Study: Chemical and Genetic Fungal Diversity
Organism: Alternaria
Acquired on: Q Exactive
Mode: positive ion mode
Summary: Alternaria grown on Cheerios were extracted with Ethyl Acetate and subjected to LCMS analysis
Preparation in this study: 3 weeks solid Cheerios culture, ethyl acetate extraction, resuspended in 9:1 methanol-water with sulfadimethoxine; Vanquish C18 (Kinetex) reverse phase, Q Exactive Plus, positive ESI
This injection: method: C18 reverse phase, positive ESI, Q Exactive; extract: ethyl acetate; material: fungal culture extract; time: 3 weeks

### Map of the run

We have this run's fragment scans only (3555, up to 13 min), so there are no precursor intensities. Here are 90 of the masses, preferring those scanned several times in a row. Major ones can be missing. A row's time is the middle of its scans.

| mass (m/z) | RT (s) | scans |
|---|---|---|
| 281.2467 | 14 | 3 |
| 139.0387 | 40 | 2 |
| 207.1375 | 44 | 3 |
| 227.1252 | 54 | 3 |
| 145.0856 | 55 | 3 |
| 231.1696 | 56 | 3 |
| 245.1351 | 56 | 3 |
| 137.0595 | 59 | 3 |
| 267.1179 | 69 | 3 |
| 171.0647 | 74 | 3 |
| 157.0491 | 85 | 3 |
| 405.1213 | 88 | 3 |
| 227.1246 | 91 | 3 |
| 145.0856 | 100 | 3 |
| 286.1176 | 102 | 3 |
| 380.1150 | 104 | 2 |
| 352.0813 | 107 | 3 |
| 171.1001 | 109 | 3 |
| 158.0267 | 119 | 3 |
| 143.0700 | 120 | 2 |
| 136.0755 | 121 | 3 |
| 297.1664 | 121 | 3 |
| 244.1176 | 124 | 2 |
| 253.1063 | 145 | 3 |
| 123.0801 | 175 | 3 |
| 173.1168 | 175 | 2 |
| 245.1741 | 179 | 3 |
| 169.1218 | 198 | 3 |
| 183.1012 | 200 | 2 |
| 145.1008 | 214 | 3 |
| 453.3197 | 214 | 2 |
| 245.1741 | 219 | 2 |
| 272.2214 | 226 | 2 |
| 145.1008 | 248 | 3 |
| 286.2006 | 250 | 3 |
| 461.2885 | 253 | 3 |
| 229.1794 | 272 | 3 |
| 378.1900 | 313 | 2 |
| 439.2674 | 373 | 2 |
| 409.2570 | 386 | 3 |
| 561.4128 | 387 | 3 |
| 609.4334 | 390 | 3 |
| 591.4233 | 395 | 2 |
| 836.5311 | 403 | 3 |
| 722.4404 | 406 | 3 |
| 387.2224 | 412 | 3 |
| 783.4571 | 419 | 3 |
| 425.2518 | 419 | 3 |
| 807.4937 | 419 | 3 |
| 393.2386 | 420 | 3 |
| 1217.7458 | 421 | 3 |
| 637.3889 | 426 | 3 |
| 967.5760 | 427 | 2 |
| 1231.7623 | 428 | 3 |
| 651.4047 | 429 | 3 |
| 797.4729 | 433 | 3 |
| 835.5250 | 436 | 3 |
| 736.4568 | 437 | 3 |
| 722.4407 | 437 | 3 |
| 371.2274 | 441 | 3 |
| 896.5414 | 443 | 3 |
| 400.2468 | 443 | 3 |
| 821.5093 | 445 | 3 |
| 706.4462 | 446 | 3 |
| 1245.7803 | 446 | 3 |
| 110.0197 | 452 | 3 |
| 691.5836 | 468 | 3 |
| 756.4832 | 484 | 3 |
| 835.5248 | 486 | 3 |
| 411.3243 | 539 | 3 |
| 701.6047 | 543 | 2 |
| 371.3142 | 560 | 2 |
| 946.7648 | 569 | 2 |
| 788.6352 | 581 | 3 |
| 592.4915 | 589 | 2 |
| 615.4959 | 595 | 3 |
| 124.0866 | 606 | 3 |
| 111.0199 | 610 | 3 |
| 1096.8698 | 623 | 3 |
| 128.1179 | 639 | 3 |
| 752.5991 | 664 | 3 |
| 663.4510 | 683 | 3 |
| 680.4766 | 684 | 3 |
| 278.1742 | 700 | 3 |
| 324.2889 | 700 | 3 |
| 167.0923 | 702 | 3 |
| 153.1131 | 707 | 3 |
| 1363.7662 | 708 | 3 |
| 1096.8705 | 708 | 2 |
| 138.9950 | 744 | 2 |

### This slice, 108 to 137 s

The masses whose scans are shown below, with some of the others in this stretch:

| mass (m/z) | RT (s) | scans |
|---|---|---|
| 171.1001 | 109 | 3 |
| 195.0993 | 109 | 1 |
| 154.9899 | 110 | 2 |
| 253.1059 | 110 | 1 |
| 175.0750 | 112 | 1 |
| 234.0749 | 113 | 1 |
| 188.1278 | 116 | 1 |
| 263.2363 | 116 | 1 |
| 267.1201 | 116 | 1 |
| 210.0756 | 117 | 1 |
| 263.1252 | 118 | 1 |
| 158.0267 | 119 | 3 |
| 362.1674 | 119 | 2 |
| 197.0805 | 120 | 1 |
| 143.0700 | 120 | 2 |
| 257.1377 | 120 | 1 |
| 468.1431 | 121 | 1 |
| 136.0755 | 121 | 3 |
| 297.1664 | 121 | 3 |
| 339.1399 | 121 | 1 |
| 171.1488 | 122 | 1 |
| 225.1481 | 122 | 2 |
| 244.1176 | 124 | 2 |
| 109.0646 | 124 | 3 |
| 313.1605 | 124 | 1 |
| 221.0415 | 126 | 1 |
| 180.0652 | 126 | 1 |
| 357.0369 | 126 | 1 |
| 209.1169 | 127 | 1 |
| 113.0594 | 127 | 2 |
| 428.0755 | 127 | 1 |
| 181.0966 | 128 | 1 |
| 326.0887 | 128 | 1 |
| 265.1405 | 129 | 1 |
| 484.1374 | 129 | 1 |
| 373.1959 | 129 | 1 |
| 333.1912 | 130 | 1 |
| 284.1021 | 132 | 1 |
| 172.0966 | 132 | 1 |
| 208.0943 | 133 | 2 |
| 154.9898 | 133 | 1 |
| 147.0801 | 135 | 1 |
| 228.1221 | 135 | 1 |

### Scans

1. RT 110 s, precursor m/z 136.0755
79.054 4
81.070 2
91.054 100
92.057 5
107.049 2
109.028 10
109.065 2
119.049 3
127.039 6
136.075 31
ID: Composition C8H10NO+; not identified further.
Fragment ions:
- 91.054 C7H7+ (CH3NO lost)
- 136.075 precursor

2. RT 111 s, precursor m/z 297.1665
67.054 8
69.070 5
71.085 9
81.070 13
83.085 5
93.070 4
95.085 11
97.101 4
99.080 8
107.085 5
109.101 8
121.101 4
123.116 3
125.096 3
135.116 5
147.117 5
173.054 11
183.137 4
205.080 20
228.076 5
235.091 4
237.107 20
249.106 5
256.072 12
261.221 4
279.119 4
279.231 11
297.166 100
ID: Composition C14H26NaO5+; not identified further. Another ion of the same compound would help confirm this.
Fragment ions:
- 67.054 C5H7+
- 69.070 C5H9+
- 71.085 C5H11+
- 81.070 C6H9+
- 83.085 C6H11+
- 93.070 C7H9+
- 95.085 C7H11+
- 97.101 C7H13+
- 99.080 C6H11O+
- 107.085 C8H11+
- 109.101 C8H13+
- 123.116 C9H15+
- 125.096 C8H13O+
- 135.116 C10H15+
- 147.117 C11H15+
- 183.137 C11H19O2+
- 297.166 precursor

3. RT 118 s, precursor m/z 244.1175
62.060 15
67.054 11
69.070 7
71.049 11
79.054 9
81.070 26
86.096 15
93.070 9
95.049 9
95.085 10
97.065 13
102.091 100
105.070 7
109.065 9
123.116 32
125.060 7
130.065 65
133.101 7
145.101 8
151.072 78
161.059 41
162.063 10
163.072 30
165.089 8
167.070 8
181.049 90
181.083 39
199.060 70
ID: Ion formula probably C11H18NO5+.
Fragment ions:
- 67.054 C5H7+
- 69.070 C5H9+
- 71.049 C4H7O+
- 79.054 C6H7+
- 81.070 C6H9+
- 93.070 C7H9+
- 95.049 C6H7O+
- 95.085 C7H11+
- 97.065 C6H9O+
- 105.070 C8H9+
- 109.065 C7H9O+
- 123.116 C9H15+
- 125.060 C7H9O2+
- 133.101 C10H13+
- 161.059 C10H9O2+
- 167.070 C9H11O3+ (C2H7NO2 lost)
- 181.049 C9H9O4+
- 199.060 C9H11O5+ (C2H7N lost)

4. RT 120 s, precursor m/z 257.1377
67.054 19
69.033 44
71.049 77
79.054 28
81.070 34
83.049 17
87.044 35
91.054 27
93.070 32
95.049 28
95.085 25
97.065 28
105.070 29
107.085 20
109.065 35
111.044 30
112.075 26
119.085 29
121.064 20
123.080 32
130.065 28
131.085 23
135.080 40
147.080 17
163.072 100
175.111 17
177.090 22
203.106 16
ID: Ion C13H21O5+, likely [M+H]+ of C13H20O5; structure open.
Fragment ions:
- 67.054 C5H7+
- 69.033 C4H5O+
- 71.049 C4H7O+
- 79.054 C6H7+
- 81.070 C6H9+
- 83.049 C5H7O+
- 87.044 C4H7O2+
- 91.054 C7H7+
- 93.070 C7H9+
- 95.049 C6H7O+
- 95.085 C7H11+
- 97.065 C6H9O+
- 105.070 C8H9+
- 107.085 C8H11+
- 109.065 C7H9O+
- 111.044 C6H7O2+
- 119.085 C9H11+
- 121.064 C8H9O+
- 123.080 C8H11O+
- 131.085 C10H11+
- 135.080 C9H11O+
- 147.080 C10H11O+
- 175.111 C12H15O+
- 177.090 C11H13O2+
- 203.106 C13H15O2+ (3 H2O lost)

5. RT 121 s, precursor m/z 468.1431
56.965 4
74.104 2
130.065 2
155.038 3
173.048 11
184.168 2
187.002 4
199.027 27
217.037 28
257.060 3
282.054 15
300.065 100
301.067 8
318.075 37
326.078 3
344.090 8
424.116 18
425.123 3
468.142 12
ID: Unknown.

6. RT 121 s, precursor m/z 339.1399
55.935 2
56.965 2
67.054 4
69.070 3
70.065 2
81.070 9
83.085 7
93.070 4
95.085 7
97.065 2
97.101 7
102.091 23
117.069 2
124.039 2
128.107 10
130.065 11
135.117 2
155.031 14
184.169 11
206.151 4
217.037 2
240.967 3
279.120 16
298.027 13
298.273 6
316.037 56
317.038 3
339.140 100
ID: Mass differences fit C2H4O2 to 279.120. By mass alone: 130.065 C9H8N+, 128.107 C7H14NO+, 102.091 C5H12NO+, 97.101 C7H13+, 95.085 C7H11+, 93.070 C7H9+, 83.085 C6H11+, 81.070 C6H9+, 69.070 C5H9+, 67.054 C5H7+.

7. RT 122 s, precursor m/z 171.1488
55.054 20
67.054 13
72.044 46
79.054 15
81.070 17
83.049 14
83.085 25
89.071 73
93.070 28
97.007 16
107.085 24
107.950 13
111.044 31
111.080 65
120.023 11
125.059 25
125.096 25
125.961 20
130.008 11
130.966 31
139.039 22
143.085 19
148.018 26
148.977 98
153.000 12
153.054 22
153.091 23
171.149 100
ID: Ion formula probably C9H19N2O+.
Fragment ions:
- 55.054 C4H7+
- 67.054 C5H7+
- 72.044 C3H6NO+ (C6H13N lost)
- 79.054 C6H7+
- 81.070 C6H9+ (C3H10N2O lost)
- 83.049 C5H7O+ (C4H12N2 lost)
- 83.085 C6H11+ (C3H8N2O lost)
- 89.071 C3H9N2O+ (C6H10 lost)
- 93.070 C7H9+
- 107.085 C8H11+
- 111.080 C7H11O+ (C2H8N2 lost)
- 125.096 C8H13O+ (CH6N2 lost)
- 171.149 precursor

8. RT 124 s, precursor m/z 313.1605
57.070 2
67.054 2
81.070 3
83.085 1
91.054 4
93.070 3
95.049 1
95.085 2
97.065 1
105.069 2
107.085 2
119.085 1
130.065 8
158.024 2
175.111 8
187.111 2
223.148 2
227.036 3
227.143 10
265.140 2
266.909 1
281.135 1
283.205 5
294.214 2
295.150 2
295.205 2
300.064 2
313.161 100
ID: Mass differences fit H2O to 295.150. By mass alone: 119.085 C9H11+, 107.085 C8H11+, 105.069 C8H9+, 97.065 C6H9O+, 95.085 C7H11+, 95.049 C6H7O+, 93.070 C7H9+, 91.054 C7H7+, 83.085 C6H11+, 81.070 C6H9+, 67.054 C5H7+, 57.070 C4H9+.

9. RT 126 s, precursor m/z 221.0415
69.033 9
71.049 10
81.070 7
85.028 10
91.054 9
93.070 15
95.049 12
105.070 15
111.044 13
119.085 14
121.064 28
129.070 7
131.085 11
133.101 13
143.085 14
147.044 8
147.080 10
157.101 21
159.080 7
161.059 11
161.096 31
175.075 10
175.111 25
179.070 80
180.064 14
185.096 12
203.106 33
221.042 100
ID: Ion formula probably C9H10NaO5+. A better scan would help confirm this.

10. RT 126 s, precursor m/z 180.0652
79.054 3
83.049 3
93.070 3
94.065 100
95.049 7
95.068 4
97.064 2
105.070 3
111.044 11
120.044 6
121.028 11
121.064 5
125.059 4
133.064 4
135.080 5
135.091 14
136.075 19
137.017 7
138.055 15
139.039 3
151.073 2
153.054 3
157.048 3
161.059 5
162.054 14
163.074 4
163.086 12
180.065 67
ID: Composition C9H10NO3+; not identified further.
Fragment ions:
- 94.065 C6H8N+ (C3H2O3 lost)
- 95.049 C6H7O+ (C3H3NO2 lost)
- 111.044 C6H7O2+ (C3H3NO lost)
- 120.044 C7H6NO+ (C2H4O2 lost)
- 121.028 C7H5O2+ (C2H5NO lost)
- 121.064 C8H9O+ (CHNO2 lost)
- 125.059 C7H9O2+ (C2HNO lost)
- 136.075 C8H10NO+ (CO2 lost)
- 138.055 C7H8NO2+ (C2H2O lost)
- 162.054 C9H8NO2+ (H2O lost)
- 180.065 precursor

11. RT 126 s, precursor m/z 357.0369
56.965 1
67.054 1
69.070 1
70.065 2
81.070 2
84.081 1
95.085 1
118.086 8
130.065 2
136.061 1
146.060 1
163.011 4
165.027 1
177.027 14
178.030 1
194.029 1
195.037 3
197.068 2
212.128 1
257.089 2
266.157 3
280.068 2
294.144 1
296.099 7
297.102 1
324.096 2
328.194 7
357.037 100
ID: Ion C13H16Cl2N2NaO4+, likely [M+Na]+ of C13H16Cl2N2O4; structure open. Another ion of the same compound would help confirm this.
Fragment ions:
- 67.054 C5H7+
- 69.070 C5H9+
- 70.065 C4H8N+
- 81.070 C6H9+
- 84.081 C5H10N+
- 95.085 C7H11+
- 118.086 C5H12NO2+
- 130.065 C9H8N+
- 146.060 C9H8NO+
- 163.011 C5H4N2NaO3+
- 165.027 C5H6N2NaO3+
- 177.027 C6H6N2NaO3+
- 195.037 C6H8N2NaO4+
- 257.089 C12H14N2NaO3+ (CH2Cl2O lost)
- 357.037 precursor

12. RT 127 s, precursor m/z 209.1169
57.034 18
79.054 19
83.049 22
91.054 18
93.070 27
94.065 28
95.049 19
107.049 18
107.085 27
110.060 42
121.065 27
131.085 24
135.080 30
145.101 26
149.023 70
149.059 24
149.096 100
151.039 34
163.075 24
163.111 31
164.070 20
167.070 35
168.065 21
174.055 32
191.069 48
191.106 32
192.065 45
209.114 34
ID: Composition C12H17O3+; not identified further.
Fragment ions:
- 57.034 C3H5O+
- 79.054 C6H7+
- 83.049 C5H7O+
- 91.054 C7H7+
- 93.070 C7H9+
- 95.049 C6H7O+
- 107.049 C7H7O+
- 107.085 C8H11+
- 121.065 C8H9O+ (C4H8O2 lost)
- 131.085 C10H11+ (C2H6O3 lost)
- 135.080 C9H11O+ (C3H6O2 lost)
- 145.101 C11H13+ (CH2O2 + H2O lost)
- 149.059 C9H9O2+ (C3H8O lost)
- 149.096 C10H13O+ (C2H4O2 lost)
- 151.039 C8H7O3+ (C4H10 lost)
- 163.075 C10H11O2+ (C2H6O lost)
- 163.111 C11H15O+ (CH2O2 lost)
- 167.070 C9H11O3+ (C3H6 lost)
- 191.106 C12H15O2+ (H2O lost)

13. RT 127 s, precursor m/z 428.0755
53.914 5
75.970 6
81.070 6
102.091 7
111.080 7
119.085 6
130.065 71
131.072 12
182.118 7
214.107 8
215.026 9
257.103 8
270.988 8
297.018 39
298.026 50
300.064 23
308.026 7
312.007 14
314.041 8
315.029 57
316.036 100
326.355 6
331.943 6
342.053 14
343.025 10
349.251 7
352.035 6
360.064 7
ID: Candidate ion formulas, none certain: C19H17F3NO5S+, score 0.33. By mass alone: 130.065 C9H8N+, 119.085 C9H11+, 111.080 C7H11O+, 102.091 C5H12NO+, 81.070 C6H9+.

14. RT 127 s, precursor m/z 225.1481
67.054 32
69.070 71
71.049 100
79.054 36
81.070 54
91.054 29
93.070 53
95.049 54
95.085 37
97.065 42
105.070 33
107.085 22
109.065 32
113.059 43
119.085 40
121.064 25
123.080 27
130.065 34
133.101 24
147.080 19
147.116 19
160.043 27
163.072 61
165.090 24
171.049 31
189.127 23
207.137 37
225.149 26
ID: Ion C13H21O3+, likely [M+H]+ of C13H20O3; structure open. A better scan would help confirm this.
Fragment ions:
- 67.054 C5H7+
- 69.070 C5H9+
- 71.049 C4H7O+
- 79.054 C6H7+
- 81.070 C6H9+
- 91.054 C7H7+
- 93.070 C7H9+
- 95.049 C6H7O+
- 95.085 C7H11+
- 97.065 C6H9O+
- 105.070 C8H9+
- 107.085 C8H11+
- 109.065 C7H9O+
- 113.059 C6H9O2+
- 119.085 C9H11+
- 121.064 C8H9O+
- 123.080 C8H11O+
- 133.101 C10H13+ (C3H8O3 lost)
- 147.080 C10H11O+
- 147.116 C11H15+ (C2H6O3 lost)
- 165.090 C10H13O2+ (C3H8O lost)
- 189.127 C13H17O+ (2 H2O lost)
- 207.137 C13H19O2+ (H2O lost)
- 225.149 precursor

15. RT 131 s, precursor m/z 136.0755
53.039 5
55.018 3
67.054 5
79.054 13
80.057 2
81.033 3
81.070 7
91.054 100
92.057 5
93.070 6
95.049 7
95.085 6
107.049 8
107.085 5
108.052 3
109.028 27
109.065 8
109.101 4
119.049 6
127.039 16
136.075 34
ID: Composition C8H10NO+; not identified further.
Fragment ions:
- 53.039 C4H5+ (C4H5NO lost)
- 67.054 C5H7+ (C3H3NO lost)
- 79.054 C6H7+ (C2H3NO lost)
- 81.070 C6H9+ (C2HNO lost)
- 91.054 C7H7+ (CH3NO lost)
- 93.070 C7H9+ (HNCO lost)
- 95.049 C6H7O+ (C2H3N lost)
- 107.049 C7H7O+ (CH3N lost)
- 109.065 C7H9O+ (HCN lost)
- 119.049 C8H7O+ (NH3 lost)
- 136.075 precursor

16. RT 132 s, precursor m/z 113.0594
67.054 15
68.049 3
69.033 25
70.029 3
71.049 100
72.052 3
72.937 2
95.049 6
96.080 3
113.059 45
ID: Composition C6H9O2+; not identified further.
Chance of each structure for C6H10O3 [M+H-H2O]+:
- 14% (Hydroxyethyl)methacrylate, C=C(C)C(=O)OCCO
- 86% something else
Fragment ions:
- 67.054 C5H7+ (CH2O2 lost)
- 69.033 C4H5O+ (C2H4O lost)
- 71.049 C4H7O+ (C2H2O lost)
- 95.049 C6H7O+ (H2O lost)
- 113.059 precursor

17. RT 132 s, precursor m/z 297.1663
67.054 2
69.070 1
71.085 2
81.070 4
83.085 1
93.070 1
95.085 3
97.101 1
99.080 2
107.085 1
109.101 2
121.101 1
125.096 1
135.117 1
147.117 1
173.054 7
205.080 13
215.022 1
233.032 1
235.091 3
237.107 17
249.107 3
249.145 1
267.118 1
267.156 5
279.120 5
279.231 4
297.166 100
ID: Ion formula probably C14H26NaO5+. The call may need more than this one scan.

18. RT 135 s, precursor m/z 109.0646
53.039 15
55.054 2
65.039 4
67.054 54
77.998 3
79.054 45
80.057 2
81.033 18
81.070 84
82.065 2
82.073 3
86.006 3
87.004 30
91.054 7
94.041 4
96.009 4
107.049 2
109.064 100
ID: Composition C7H9O+; not identified further.
Fragment ions:
- 53.039 C4H5+ (C3H4O lost)
- 65.039 C5H5+ (C2H4O lost)
- 67.054 C5H7+ (C2H2O lost)
- 79.054 C6H7+ (CH2O lost)
- 81.033 C5H5O+ (C2H4 lost)
- 81.070 C6H9+ (CO lost)
- 91.054 C7H7+ (H2O lost)
- 109.064 precursor

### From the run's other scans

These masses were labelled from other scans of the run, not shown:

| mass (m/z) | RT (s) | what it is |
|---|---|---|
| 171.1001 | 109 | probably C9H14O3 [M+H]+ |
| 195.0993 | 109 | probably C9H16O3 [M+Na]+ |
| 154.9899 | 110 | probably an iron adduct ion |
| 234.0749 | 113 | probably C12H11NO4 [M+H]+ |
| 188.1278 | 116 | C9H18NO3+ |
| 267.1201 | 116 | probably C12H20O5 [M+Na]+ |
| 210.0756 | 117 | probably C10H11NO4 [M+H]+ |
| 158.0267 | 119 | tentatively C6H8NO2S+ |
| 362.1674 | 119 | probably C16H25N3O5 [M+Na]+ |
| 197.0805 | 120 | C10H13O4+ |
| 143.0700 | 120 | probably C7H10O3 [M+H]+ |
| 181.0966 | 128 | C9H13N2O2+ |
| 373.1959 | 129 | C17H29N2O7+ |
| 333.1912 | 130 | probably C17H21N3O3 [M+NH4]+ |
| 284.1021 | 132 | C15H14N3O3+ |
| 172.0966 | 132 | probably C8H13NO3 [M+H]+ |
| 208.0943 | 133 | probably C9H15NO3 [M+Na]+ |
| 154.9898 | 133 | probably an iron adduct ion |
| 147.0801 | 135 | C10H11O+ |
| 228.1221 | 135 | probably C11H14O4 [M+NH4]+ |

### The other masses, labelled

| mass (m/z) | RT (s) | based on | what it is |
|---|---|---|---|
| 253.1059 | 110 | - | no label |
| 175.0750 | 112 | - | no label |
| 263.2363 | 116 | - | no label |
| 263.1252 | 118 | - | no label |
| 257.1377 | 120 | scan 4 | probably C13H20O5 [M+H]+ |
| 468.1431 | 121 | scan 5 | no label |
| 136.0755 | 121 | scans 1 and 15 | C8H10NO+ |
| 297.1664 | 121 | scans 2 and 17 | probably C14H26NaO5+ |
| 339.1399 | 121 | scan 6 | no label |
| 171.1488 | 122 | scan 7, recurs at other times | tentatively C9H19N2O+ (perhaps background, or a peak's tail) |
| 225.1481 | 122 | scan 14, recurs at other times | probably C13H20O3 [M+H]+ (perhaps background, or a peak's tail) |
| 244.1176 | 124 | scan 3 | tentatively C11H18NO5+ |
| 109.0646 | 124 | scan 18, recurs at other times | C7H9O+ (perhaps background, or a peak's tail) |
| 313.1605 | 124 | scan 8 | no label |
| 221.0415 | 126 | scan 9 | tentatively C9H10NaO5+ |
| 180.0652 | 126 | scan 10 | C9H10NO3+ |
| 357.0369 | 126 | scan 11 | probably C13H16Cl2N2O4 [M+Na]+ |
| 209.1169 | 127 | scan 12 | C12H17O3+ |
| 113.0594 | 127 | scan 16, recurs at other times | C6H9O2+ (perhaps background, or a peak's tail) |
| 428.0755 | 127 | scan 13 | no label |
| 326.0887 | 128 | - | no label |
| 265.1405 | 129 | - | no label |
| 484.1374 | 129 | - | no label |